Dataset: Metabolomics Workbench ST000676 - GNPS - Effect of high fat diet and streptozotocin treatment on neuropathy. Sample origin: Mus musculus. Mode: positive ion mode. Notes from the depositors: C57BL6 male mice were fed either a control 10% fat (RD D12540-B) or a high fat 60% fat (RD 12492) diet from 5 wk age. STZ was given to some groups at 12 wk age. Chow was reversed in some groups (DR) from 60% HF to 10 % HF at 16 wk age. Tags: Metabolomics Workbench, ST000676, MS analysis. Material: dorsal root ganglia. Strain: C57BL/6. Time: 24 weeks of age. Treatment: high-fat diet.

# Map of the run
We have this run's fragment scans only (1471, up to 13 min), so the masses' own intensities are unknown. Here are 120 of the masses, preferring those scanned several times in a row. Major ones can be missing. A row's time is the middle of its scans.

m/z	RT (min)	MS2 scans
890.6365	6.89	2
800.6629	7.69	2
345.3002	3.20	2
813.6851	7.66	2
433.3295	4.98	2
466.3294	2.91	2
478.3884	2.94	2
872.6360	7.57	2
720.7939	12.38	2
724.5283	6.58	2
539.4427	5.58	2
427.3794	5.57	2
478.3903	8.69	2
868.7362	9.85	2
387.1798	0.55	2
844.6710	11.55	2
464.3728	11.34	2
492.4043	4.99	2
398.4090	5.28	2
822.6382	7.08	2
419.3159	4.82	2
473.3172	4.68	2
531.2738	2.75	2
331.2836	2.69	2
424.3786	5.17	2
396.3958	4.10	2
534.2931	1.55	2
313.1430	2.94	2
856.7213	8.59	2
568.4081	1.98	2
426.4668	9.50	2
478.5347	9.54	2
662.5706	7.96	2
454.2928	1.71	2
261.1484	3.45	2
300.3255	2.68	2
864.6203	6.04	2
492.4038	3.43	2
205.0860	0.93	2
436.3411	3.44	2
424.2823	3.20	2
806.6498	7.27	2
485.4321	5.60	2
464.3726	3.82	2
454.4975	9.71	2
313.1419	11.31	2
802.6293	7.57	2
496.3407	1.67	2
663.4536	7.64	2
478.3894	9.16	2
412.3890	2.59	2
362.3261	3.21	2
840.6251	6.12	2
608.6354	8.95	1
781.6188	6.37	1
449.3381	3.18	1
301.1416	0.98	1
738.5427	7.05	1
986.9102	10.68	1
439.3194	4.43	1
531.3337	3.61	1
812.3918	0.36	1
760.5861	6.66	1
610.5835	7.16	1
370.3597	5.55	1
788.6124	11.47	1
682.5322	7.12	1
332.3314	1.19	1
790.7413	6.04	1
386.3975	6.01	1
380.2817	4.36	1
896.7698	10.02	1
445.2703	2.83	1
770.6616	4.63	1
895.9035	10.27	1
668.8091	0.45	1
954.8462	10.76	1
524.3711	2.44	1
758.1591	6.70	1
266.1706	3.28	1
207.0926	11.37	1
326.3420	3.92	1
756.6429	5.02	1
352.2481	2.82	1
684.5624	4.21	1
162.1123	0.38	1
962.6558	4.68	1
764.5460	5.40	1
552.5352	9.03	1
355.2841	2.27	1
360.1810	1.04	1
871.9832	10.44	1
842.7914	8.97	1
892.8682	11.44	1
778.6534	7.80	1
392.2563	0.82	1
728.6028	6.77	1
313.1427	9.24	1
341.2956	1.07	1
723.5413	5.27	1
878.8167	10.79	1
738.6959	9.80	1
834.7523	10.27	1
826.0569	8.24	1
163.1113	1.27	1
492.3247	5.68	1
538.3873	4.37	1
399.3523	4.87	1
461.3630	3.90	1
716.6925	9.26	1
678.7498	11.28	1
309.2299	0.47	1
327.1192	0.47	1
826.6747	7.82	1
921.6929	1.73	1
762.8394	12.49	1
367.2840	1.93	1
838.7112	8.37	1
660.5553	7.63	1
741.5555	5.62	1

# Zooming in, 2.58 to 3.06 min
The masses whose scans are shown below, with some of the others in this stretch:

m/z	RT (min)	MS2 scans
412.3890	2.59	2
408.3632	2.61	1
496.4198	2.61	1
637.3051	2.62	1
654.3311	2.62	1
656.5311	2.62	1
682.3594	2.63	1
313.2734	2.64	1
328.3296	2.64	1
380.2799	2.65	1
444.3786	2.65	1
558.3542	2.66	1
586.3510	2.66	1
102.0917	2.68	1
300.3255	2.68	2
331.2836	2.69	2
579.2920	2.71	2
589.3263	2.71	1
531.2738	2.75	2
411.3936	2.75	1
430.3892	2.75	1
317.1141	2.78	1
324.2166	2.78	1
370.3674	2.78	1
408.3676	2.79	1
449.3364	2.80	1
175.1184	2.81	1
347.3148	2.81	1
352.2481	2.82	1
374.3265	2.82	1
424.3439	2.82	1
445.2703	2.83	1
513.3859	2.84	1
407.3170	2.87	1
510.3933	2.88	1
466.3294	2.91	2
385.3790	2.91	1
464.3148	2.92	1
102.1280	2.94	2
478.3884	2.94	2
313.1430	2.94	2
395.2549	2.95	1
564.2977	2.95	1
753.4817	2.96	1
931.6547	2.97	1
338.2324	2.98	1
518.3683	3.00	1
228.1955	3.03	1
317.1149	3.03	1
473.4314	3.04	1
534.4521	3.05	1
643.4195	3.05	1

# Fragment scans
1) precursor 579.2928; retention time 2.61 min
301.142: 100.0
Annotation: Tentative composition C32H44NaO8+. Confidence 0.82.

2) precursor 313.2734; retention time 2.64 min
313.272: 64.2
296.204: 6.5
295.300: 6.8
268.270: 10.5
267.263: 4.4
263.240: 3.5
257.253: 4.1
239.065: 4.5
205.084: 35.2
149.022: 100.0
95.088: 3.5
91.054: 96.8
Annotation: Tentative composition C19H37O3+. This ion alone may not settle the call.

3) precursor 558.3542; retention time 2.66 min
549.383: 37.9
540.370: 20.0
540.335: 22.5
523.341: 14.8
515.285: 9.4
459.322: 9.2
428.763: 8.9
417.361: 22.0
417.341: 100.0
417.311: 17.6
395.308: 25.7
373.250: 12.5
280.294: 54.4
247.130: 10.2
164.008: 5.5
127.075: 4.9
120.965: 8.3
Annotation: Ion formula C29H53NO7P+; adduct and structure open. A better scan would help confirm this.

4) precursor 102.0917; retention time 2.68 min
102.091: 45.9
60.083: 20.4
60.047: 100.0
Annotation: Tentative composition C5H12NO+.

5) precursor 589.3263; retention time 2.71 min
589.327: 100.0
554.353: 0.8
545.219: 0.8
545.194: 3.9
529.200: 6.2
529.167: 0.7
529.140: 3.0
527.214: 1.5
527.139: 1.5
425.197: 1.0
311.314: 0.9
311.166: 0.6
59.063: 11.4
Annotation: Tentative composition C35H45N2O6+. This ion alone may not settle the call.

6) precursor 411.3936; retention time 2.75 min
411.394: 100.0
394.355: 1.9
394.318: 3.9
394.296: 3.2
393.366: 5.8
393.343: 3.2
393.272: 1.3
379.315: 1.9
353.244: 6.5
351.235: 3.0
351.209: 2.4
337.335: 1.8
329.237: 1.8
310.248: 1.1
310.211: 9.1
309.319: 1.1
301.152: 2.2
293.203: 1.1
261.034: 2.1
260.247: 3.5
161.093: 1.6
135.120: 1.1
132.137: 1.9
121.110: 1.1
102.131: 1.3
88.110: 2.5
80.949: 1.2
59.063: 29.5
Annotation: Ion formula C25H51N2O2+; adduct and structure open. This ion alone may not settle the call.

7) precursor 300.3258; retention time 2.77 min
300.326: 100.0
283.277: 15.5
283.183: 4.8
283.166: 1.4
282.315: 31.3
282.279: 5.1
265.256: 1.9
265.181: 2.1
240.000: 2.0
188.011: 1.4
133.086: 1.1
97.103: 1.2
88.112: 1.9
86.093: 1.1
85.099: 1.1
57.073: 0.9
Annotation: Ion C19H42NO+, likely [M+H]+ of C19H41NO; structure open. Confidence 0.83.
Fragment ions:
  88.112 C5H14N+
  282.315 C19H40N+
  300.326 C19H42NO+ (precursor)
Structure candidates for C19H41NO [M+H]+, most likely first:
  CCCCCCCCCCCCCCCC(O)CN(C)C (in silico): 0.05
  1-aminononadecan-2-ol, CCCCCCCCCCCCCCCCCC(O)CN: 0.04
  18-(methylamino)octadecan-7-ol, CCCCCCC(O)CCCCCCCCCCCNC: 0.04
  something else: 0.87

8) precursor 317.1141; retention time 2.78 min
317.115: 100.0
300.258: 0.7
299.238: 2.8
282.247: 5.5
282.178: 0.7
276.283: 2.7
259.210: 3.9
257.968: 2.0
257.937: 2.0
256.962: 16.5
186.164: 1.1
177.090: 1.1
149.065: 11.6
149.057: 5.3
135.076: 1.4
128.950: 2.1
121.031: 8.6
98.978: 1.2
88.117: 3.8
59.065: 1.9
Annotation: Tentative composition C16H22KO4+. This ion alone may not settle the call.

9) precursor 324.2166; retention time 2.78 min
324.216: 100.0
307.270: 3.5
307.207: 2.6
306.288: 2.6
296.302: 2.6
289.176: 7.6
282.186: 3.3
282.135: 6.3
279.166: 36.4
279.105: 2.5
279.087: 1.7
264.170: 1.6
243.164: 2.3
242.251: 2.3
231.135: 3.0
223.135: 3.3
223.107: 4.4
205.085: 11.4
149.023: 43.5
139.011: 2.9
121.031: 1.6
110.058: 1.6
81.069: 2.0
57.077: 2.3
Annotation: Tentative composition C18H30NO4+. A better scan would help confirm this.

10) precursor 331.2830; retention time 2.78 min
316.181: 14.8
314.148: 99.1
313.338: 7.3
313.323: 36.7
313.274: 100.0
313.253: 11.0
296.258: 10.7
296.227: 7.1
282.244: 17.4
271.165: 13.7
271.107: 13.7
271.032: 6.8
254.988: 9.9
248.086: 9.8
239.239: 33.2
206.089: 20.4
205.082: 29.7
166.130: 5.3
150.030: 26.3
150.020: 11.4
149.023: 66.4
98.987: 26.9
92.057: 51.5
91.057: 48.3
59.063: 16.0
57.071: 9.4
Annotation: A weak lead: MG 16:0, C19H38O4, [M+H]+.

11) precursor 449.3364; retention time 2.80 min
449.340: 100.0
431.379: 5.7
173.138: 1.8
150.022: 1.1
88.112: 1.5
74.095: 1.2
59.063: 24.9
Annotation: Small ions: 173.138 C7H17N4O+, 88.112 C5H14N+. No formula scored well. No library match.

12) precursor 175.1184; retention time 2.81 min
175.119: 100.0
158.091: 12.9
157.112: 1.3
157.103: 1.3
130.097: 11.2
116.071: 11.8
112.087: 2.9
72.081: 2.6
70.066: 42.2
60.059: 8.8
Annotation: Ion formula C6H15N4O2+; adduct and structure open. A better scan would help confirm this.

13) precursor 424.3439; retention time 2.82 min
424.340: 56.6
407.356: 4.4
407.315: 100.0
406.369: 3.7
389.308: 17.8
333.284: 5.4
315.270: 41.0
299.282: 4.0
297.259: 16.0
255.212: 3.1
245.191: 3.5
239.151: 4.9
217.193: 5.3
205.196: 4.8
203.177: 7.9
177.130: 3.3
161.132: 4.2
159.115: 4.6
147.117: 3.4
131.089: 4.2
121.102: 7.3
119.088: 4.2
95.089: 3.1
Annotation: Ion C25H46NO4+, likely [M+NH4]+ of C25H42O4; structure open. Confidence 0.95.
Fragment ions:
  121.102 C9H13+
  161.132 C12H17+
  205.196 C15H25+
  297.259 C22H33+
  315.270 C22H35O+
  407.315 C25H43O4+
  424.340 C25H46NO4+ (precursor)

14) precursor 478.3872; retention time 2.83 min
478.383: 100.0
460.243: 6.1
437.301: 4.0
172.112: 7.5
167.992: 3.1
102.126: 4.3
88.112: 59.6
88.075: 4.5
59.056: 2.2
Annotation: Small ions: 172.112 C12H14N+, 88.112 C5H14N+, 88.075 C4H10NO+. Tentative formulas, best first: C29H52NO4+, score 0.37. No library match.

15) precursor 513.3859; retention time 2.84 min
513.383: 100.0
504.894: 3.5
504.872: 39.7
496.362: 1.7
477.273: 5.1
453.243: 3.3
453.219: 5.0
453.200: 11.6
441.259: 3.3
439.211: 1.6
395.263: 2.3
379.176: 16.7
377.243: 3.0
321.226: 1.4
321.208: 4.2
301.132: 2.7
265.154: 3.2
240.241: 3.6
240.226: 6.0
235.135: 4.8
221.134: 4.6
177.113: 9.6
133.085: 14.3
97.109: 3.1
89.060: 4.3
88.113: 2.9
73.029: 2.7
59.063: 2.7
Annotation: Small ions: 89.060 C4H9O2+, 73.029 C3H5O2+. No formula scored well. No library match.

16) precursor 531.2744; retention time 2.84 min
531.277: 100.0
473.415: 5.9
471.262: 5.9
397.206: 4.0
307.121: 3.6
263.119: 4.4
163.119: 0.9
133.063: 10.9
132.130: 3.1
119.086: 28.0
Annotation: Tentative composition C33H39O6+. This ion alone may not settle the call.

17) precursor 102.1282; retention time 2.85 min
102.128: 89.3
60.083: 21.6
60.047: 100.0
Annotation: Tentative composition C6H16N+.

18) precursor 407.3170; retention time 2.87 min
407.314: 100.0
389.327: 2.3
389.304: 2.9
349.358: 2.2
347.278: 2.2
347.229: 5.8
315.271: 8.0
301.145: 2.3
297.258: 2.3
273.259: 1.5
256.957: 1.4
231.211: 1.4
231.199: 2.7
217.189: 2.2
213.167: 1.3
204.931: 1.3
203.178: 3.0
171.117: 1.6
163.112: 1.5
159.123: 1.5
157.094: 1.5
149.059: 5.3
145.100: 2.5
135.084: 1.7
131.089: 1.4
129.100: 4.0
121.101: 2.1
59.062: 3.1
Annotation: Comes out with scan 13, and together they fit one molecule, C25H42O4, as [M+NH4]+ there and [M+H]+ here. Without that clue: Small ions: 171.117 C13H15+, 163.112 C11H15O+, 121.101 C9H13+. No formula scored well. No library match.

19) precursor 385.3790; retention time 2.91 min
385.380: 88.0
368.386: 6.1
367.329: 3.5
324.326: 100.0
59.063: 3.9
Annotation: Tentative formulas, best first: C23H49N2O2+, score 0.30. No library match.

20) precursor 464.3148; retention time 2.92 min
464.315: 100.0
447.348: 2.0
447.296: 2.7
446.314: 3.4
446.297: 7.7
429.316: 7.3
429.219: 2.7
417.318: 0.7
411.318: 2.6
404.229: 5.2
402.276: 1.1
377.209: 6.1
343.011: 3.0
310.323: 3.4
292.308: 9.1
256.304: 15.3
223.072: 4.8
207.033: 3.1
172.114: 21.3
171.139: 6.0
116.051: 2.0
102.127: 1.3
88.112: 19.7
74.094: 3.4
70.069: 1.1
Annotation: Small ions: 102.127 C6H16N+, 88.112 C5H14N+. No formula scored well. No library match.

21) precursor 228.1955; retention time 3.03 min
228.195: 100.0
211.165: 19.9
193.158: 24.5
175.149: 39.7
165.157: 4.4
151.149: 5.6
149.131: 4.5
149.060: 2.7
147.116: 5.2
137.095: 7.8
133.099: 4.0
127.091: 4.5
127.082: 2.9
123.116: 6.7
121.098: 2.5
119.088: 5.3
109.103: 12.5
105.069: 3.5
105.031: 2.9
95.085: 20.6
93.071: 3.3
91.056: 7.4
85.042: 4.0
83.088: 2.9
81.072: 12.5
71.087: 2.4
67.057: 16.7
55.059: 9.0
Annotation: Ion formula C13H26NO2+; adduct and structure open. A better scan would help confirm this.

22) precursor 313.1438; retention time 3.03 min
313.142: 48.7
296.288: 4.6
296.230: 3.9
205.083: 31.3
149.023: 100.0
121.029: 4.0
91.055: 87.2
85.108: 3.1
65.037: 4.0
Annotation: Likely Benzyl butyl phthalate, CCCCOC(=O)c1ccccc1C(=O)OCc1ccccc1 or a close isomer (C19H20O4, [M+H]+). A better scan would help confirm this. Confidence 0.82.
Fragment ions:
  91.055 C7H7+
  149.023 C8H5O3+
  313.142 C19H21O4+ (precursor)

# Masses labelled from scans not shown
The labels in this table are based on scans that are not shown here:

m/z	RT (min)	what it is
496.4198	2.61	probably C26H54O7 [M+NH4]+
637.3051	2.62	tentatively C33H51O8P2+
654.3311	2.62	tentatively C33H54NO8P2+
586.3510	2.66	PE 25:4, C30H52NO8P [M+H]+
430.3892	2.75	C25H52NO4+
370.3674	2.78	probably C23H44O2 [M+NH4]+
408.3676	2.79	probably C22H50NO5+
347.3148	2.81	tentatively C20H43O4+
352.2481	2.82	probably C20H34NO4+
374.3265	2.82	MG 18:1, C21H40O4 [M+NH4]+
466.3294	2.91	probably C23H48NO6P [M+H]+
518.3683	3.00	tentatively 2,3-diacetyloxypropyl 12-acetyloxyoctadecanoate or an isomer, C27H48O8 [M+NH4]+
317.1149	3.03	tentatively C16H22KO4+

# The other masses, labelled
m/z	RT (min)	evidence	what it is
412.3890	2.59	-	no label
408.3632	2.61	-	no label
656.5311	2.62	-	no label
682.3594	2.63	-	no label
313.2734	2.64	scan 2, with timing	probably [M+H-H2O]+ of the molecule that gives 331.2836 (tentatively MG 16:0)
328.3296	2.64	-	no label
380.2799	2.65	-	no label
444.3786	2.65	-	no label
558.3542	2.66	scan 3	probably C29H53NO7P+
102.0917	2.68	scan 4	tentatively C5H12NO+
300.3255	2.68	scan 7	probably C19H41NO [M+H]+
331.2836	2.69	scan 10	tentatively MG 16:0, C19H38O4 [M+H]+
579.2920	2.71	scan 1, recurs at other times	tentatively C32H44NaO8+ (perhaps background, or a peak's tail)
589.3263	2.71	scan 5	tentatively C35H45N2O6+
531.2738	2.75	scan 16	tentatively C33H39O6+
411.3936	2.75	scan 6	probably C25H51N2O2+
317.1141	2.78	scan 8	tentatively C16H22KO4+
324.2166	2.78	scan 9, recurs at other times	tentatively C18H30NO4+ (perhaps background, or a peak's tail)
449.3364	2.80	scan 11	no label
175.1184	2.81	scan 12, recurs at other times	probably C6H15N4O2+ (perhaps background, or a peak's tail)
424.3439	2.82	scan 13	probably C25H42O4 [M+NH4]+
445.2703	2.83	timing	probably [M+K]+ of the molecule that gives 424.3439 (C25H42O4)
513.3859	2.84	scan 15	no label
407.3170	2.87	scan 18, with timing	probably [M+H]+ of the molecule that gives 424.3439 (C25H42O4)
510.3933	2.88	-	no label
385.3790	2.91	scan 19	no label
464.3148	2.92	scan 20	no label
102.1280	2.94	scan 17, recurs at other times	tentatively C6H16N+ (perhaps background, or a peak's tail)
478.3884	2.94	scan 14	no label
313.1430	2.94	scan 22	likely Benzyl butyl phthalate or an isomer, C19H20O4 [M+H]+, usually a lab contaminant
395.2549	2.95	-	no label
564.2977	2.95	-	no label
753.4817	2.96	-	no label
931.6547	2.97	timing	probably [2M+H]+ of the molecule that gives 466.3294 (C23H48NO6P)
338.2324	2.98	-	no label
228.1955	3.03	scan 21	probably C13H26NO2+
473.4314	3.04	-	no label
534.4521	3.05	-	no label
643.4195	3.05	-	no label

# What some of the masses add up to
- At 2.69 min, 2 masses probably come from one molecule, tentatively MG 16:0 (C19H38O4): 331.2836 [M+H]+ and 313.2734 [M+H-H2O]+.
- At 2.82 min, 3 masses probably come from one molecule, C25H42O4: 424.3439 [M+NH4]+, 407.3170 [M+H]+ and 445.2703 [M+K]+.
- At 2.91 min, 2 masses probably come from one molecule, C23H48NO6P: 466.3294 [M+H]+ and 931.6547 [2M+H]+.